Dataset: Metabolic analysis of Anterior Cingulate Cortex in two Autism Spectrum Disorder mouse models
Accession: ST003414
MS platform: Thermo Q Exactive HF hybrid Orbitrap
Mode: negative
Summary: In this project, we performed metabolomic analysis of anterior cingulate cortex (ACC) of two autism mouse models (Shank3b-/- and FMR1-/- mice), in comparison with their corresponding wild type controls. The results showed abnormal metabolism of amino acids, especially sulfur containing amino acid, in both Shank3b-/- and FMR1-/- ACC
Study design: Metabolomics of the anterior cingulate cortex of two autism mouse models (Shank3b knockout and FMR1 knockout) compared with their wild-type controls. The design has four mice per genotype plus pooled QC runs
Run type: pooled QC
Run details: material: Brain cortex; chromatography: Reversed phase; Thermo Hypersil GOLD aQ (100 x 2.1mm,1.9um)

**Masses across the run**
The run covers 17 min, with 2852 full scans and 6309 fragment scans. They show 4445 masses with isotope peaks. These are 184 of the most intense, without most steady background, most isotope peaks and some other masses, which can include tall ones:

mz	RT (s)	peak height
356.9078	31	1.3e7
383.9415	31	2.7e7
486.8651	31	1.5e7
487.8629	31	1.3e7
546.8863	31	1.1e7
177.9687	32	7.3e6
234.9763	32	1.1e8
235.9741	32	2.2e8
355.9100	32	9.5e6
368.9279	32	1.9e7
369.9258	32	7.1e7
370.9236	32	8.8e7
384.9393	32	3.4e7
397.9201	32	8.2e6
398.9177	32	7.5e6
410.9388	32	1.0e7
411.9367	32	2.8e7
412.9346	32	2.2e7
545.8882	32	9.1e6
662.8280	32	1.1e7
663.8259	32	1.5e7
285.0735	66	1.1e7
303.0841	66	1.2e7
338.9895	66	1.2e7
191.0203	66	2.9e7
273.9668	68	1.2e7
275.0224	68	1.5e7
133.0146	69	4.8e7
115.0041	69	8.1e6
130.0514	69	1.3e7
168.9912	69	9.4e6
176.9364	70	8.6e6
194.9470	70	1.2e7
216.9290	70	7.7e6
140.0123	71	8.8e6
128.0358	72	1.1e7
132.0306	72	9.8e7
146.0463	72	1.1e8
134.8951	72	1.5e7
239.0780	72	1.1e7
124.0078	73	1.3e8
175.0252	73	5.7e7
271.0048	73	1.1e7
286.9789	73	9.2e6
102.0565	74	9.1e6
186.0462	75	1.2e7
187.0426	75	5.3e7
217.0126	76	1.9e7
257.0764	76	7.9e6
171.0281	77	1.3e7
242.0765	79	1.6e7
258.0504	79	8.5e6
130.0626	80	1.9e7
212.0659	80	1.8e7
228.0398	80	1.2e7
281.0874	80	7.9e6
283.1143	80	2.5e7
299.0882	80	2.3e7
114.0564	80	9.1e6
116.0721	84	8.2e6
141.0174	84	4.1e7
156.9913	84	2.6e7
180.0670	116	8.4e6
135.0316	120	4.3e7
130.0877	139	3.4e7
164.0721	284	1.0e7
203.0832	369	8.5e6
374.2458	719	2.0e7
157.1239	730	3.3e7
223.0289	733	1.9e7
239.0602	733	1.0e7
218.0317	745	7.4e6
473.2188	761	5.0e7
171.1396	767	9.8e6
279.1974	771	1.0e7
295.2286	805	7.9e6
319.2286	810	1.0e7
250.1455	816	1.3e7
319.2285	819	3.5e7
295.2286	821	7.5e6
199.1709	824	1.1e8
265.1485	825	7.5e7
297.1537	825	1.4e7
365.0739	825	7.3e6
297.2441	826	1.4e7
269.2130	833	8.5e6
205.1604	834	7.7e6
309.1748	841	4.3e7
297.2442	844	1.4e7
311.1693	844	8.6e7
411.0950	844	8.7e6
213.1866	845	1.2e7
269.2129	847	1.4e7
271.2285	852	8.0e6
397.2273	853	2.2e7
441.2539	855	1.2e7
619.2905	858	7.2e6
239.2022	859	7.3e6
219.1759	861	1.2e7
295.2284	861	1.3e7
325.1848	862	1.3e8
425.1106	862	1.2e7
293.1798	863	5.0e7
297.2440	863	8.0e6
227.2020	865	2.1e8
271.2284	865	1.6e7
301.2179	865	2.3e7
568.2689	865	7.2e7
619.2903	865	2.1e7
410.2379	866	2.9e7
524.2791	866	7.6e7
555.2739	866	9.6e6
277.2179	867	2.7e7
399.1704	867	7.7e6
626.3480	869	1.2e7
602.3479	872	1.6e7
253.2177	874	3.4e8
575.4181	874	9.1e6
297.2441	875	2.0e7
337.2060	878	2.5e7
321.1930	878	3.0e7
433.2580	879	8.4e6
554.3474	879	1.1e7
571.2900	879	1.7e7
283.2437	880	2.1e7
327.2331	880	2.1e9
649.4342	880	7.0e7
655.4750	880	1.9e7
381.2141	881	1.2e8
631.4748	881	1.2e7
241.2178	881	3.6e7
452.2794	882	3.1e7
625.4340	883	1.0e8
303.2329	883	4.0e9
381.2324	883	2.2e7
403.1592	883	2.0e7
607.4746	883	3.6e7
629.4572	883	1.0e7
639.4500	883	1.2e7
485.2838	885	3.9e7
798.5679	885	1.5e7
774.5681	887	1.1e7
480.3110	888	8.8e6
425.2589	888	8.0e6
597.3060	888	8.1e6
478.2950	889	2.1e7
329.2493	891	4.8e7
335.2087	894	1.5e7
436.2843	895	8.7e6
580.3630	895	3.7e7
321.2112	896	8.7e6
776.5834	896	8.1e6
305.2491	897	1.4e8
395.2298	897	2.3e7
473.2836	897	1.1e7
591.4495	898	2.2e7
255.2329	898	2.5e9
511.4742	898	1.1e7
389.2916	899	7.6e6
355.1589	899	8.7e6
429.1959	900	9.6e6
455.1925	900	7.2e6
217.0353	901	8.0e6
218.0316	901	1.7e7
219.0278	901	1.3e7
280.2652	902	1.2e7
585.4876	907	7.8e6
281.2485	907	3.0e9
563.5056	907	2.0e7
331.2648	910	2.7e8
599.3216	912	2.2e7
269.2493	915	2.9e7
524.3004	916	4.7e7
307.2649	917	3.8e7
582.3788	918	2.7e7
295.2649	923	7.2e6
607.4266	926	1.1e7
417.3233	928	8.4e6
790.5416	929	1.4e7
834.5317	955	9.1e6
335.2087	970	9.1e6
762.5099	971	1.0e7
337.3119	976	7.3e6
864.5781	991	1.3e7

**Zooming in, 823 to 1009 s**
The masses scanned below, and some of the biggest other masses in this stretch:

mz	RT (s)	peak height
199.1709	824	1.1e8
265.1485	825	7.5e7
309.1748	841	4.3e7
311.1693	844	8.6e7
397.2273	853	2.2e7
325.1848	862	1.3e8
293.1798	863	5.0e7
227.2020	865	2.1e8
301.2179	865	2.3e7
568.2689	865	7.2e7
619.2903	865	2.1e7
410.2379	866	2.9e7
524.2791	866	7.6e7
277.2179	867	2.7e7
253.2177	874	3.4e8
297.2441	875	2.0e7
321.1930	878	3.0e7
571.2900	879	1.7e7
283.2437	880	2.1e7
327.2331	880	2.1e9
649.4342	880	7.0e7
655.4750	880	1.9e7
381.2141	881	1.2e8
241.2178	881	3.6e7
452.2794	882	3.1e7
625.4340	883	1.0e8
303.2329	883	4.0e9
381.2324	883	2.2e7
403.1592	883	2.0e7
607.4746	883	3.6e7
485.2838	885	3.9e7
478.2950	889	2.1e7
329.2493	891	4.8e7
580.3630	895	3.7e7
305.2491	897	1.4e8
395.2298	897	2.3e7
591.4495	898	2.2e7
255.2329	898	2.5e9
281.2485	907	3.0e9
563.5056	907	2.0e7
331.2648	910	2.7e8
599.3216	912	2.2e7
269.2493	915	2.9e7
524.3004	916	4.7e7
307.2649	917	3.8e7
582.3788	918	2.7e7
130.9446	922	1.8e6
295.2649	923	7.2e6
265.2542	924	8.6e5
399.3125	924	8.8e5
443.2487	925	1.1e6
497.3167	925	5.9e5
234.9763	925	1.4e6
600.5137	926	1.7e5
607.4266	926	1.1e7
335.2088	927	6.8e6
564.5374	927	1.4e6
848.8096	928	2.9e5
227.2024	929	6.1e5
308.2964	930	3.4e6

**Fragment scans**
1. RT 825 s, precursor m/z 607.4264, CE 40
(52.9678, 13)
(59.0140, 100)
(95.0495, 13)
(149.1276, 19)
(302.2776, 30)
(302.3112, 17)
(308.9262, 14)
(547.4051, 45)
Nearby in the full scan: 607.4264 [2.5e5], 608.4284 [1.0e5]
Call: Neutral losses: C2H4O2 to 547.4051.

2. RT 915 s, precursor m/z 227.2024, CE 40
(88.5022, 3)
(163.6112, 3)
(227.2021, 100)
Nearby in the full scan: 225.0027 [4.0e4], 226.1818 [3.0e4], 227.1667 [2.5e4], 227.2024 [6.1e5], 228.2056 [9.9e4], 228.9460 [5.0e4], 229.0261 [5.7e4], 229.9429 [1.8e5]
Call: Composition C14H27O2-; not identified further. A better scan would help confirm this.

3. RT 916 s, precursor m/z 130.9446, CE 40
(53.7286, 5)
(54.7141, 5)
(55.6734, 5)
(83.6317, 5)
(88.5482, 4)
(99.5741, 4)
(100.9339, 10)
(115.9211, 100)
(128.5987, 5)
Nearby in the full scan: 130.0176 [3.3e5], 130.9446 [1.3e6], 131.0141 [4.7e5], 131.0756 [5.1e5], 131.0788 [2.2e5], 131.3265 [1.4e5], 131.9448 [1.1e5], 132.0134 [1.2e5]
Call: Likely inorganic or metal-containing ion. The spectrum may be mixed.

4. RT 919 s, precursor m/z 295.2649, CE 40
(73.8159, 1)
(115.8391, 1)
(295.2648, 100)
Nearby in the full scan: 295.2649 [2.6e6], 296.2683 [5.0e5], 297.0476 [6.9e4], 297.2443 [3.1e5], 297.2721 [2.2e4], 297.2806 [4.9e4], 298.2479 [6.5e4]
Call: Best ion formula, uncertain: C19H35O2-. A better scan would help confirm this.

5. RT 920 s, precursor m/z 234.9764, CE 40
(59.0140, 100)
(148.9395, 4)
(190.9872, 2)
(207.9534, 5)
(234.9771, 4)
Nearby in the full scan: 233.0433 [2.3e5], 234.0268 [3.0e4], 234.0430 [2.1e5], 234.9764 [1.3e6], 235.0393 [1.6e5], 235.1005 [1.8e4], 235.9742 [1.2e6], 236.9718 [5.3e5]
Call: Formula candidates: C6H4ClN2O6-, score 0.10.

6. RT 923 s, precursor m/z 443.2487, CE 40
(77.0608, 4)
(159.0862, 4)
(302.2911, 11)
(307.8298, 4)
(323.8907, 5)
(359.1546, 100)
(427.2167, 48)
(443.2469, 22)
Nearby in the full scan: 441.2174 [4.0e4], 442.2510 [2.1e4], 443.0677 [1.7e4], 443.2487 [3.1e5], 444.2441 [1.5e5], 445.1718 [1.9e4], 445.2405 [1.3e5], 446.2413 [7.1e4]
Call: Formula candidates: C23H39O6S-, score 0.38.

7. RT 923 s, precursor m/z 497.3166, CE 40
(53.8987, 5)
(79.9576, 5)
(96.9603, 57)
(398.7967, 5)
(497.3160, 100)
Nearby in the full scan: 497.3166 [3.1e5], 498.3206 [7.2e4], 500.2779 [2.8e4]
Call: Best ion formula, uncertain: C24H49O8S-.
Peak formulas, by exact mass: 96.9603: HO4S-; 497.3160: C24H49O8S- precursor

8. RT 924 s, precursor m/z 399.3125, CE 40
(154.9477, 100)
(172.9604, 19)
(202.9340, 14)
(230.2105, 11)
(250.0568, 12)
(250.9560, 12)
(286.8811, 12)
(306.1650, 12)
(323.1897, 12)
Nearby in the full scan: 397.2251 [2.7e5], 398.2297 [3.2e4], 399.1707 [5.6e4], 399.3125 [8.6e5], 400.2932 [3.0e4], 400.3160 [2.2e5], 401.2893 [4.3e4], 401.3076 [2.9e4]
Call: Best ion formula, uncertain: C23H43O5-. Some main peaks are unassigned, so the spectrum may be mixed.

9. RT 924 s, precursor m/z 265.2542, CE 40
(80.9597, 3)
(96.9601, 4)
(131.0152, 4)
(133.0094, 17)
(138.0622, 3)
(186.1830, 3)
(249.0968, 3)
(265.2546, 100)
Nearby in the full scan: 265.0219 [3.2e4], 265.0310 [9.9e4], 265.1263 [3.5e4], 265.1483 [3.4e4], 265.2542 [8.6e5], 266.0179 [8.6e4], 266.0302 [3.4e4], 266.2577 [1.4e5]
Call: Best ion formula, uncertain: C18H33O-. Another ion of the same compound would help confirm this.

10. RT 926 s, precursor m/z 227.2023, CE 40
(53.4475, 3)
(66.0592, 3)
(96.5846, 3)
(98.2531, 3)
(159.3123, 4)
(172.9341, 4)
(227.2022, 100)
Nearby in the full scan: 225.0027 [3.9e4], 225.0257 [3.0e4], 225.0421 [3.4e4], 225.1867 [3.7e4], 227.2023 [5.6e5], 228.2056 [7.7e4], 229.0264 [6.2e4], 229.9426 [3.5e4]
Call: Best ion formula, uncertain: C14H27O2-. A better scan would help confirm this.

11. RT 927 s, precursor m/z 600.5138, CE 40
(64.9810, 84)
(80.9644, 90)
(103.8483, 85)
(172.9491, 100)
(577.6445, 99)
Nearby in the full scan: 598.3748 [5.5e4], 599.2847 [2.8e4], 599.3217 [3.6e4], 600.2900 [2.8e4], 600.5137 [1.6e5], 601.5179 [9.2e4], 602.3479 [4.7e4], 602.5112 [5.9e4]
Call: Likely inorganic or metal-containing ion.

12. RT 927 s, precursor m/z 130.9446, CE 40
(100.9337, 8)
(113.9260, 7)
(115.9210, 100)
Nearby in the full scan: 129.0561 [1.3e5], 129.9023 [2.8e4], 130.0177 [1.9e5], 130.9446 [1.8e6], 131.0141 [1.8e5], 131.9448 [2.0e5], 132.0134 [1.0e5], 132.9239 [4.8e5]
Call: Likely inorganic or metal-containing ion.

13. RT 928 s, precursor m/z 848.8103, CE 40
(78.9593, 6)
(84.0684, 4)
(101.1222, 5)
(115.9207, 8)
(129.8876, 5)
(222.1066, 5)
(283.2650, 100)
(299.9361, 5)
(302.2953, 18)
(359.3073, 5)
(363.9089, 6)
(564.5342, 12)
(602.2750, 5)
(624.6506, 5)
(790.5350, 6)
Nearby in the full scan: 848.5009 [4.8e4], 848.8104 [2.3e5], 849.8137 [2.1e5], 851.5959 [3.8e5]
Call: Tentatively CCCCCCCCCCCCCCCCCC(=O)OC(CCCCCCCCCCCCCCC)CC(=O)NC(CO)C(O)CCCCCCCCCCCCCCC or a related isomer (C54H107NO5, [M-H]-). Class: Fatty Acyls.
Peak formulas, by exact mass: 283.2650: C18H35O2-

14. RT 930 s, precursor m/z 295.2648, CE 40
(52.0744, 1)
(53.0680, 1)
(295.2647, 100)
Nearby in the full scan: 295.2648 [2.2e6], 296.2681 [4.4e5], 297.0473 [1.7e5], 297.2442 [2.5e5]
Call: Best ion formula, uncertain: C19H35O2-. A better scan would help confirm this.

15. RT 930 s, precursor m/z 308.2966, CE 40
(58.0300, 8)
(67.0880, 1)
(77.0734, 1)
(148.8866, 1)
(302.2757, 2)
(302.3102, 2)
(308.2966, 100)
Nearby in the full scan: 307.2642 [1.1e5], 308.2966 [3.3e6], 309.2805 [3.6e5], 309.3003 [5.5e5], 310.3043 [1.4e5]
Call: Best ion formula, uncertain: C20H38NO-. A better scan would help confirm this.
Peak formulas, by exact mass: 58.0300: C2H4NO-; 308.2966: C20H38NO- precursor

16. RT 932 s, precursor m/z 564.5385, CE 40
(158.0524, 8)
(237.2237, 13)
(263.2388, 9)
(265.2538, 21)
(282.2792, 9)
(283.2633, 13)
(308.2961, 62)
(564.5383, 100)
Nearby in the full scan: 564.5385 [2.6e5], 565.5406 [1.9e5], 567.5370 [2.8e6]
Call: Cer 36:1;O2, C36H71NO3, [M-H]- (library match). (ceramide).
Peak formulas, by exact mass: 237.2237: C16H29O-; 263.2388: C18H31O-; 265.2538: C18H33O-; 308.2961: C20H38NO-; 564.5383: C36H70NO3- precursor

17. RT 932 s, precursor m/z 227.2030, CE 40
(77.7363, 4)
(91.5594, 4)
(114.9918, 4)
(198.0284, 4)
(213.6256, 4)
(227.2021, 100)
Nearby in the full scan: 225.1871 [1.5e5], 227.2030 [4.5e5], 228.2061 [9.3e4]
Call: Best ion formula, uncertain: C14H27O2-. A better scan would help confirm this.

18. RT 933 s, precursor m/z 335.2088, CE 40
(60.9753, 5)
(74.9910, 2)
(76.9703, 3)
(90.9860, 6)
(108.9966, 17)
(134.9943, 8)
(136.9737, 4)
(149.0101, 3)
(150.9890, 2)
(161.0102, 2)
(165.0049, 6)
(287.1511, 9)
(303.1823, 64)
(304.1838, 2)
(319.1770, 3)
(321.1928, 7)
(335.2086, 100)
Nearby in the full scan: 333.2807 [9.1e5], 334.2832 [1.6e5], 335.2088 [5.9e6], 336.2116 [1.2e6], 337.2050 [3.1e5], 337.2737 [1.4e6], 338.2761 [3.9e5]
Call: Formula candidates: C16H31O7-, score 0.86. If right, neutral C16H32O7, [M-H]-. If C16H31O7-: fragments: 321.1928 C15H29O7-, 319.1770 C15H27O7-, 303.1823 C15H27O6-, 287.1511 C14H23O6-, 165.0049 C4H5O7-, 149.0101 C4H5O6-, 134.9943 C3H3O6-. Neutral losses: CH4O to 303.1823.

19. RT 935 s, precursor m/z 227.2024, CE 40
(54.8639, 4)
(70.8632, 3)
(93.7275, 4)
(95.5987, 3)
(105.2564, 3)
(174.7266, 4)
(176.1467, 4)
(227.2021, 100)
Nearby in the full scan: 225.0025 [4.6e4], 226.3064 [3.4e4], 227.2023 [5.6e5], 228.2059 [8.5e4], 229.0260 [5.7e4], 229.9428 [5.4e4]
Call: Composition C14H27O2-; not identified further. A better scan would help confirm this.

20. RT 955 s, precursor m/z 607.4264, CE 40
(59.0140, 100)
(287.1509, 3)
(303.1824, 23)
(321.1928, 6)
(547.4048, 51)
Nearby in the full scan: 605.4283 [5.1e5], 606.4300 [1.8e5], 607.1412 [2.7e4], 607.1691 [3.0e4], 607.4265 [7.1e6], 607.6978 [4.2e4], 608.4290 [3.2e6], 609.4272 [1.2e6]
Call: Level 4: C32H63O8S-.
Peak formulas, by exact mass: 59.0140: C2H3O2-; 303.1824: C15H27O6-; 321.1928: C15H29O7-; 547.4048: C30H59O6S- loss of C2H4O2

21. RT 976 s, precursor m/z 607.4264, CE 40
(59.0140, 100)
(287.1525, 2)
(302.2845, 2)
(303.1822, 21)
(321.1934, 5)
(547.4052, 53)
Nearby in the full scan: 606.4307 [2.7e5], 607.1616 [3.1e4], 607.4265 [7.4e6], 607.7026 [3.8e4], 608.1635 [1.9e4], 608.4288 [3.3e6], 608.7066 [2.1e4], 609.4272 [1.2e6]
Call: Neutral losses: C2H4O2 to 547.4052.

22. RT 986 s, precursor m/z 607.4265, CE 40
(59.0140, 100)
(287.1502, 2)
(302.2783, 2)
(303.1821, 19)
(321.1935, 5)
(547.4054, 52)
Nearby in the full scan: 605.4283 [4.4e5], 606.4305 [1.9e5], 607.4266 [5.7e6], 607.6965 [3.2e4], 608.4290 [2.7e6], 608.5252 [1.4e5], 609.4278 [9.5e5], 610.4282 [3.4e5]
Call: Formula candidates: C32H63O8S-, score 0.22. Neutral losses: C2H4O2 to 547.4054.

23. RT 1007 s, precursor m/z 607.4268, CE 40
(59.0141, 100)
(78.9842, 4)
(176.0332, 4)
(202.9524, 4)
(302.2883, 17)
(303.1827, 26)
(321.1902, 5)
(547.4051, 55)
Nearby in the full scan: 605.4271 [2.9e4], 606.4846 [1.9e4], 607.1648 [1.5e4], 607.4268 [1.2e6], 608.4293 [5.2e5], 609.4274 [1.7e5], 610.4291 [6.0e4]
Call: Neutral losses: C2H4O2 to 547.4051.

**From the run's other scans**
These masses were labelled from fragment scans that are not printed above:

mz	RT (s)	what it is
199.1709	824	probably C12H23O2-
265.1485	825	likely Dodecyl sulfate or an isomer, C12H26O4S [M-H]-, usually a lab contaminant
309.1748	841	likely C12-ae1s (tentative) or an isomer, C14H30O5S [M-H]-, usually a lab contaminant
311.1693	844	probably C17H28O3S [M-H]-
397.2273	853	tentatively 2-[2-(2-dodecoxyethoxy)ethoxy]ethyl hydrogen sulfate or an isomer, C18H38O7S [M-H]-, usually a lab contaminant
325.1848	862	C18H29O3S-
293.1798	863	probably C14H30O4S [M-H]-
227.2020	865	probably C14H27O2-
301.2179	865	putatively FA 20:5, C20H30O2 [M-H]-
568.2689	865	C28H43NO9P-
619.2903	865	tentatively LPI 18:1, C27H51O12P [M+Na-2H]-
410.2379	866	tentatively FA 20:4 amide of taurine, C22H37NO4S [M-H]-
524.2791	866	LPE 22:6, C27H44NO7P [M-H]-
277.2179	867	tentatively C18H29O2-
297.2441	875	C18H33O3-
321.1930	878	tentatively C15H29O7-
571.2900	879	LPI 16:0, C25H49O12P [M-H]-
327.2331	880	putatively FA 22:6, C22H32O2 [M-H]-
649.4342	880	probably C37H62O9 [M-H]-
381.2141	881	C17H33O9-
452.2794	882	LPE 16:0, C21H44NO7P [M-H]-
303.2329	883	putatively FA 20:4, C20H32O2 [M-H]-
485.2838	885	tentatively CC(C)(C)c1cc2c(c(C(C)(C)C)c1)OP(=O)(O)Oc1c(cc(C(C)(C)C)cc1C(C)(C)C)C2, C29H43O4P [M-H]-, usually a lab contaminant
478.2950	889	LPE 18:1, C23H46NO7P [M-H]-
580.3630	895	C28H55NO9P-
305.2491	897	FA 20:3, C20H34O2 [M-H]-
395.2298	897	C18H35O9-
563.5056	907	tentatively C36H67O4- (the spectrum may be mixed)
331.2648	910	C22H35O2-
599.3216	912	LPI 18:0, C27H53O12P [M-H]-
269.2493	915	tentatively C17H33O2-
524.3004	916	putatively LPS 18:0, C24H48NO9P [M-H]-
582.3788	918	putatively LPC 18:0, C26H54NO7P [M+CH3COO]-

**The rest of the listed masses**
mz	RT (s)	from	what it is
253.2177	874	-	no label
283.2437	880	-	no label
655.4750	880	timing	probably [2M-H]- of the molecule that gives 327.2331 (putatively FA 22:6)
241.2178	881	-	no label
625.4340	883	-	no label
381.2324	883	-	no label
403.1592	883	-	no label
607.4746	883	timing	probably [2M-H]- of the molecule that gives 303.2329 (putatively FA 20:4)
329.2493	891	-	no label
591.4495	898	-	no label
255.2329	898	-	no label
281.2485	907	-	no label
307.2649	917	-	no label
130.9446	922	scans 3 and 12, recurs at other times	probably an inorganic or metal-containing ion (perhaps background, or a peak's tail)
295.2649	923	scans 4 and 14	tentatively C19H35O2-
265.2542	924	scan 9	tentatively C18H33O-
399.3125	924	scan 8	tentatively C23H43O5- (the spectrum may be mixed)
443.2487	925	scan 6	no label
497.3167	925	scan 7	tentatively C24H49O8S-
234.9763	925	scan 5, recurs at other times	no label (perhaps background, or a peak's tail)
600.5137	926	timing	probably [M+Cl]- of the molecule that gives 564.5374 (putatively Cer 36:1;O2)
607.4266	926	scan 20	C32H63O8S-
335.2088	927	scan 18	no label
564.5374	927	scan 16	putatively Cer 36:1;O2, C36H71NO3 [M-H]-
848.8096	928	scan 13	tentatively CCCCCCCCCCCCCCCCCC(=O)OC(CCCCCCCCCCCCCCC)CC(=O)NC(CO)C(O)CCCCCCCCCCCCCCC or an isomer, C54H107NO5 [M-H]-
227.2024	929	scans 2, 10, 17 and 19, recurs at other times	probably C14H27O2- (perhaps background, or a peak's tail)
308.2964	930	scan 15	tentatively C20H38NO-

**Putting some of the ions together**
- At 880 s, 2 masses probably come from one molecule, putatively FA 22:6 (C22H32O2): 327.2331 [M-H]- and 655.4750 [2M-H]-.
- At 883 s, 2 masses probably come from one molecule, putatively FA 20:4 (C20H32O2): 303.2329 [M-H]- and 607.4746 [2M-H]-.
- At 927 s, 2 masses probably come from one molecule, putatively Cer 36:1;O2 (C36H71NO3): 564.5374 [M-H]- and 600.5137 [M+Cl]-.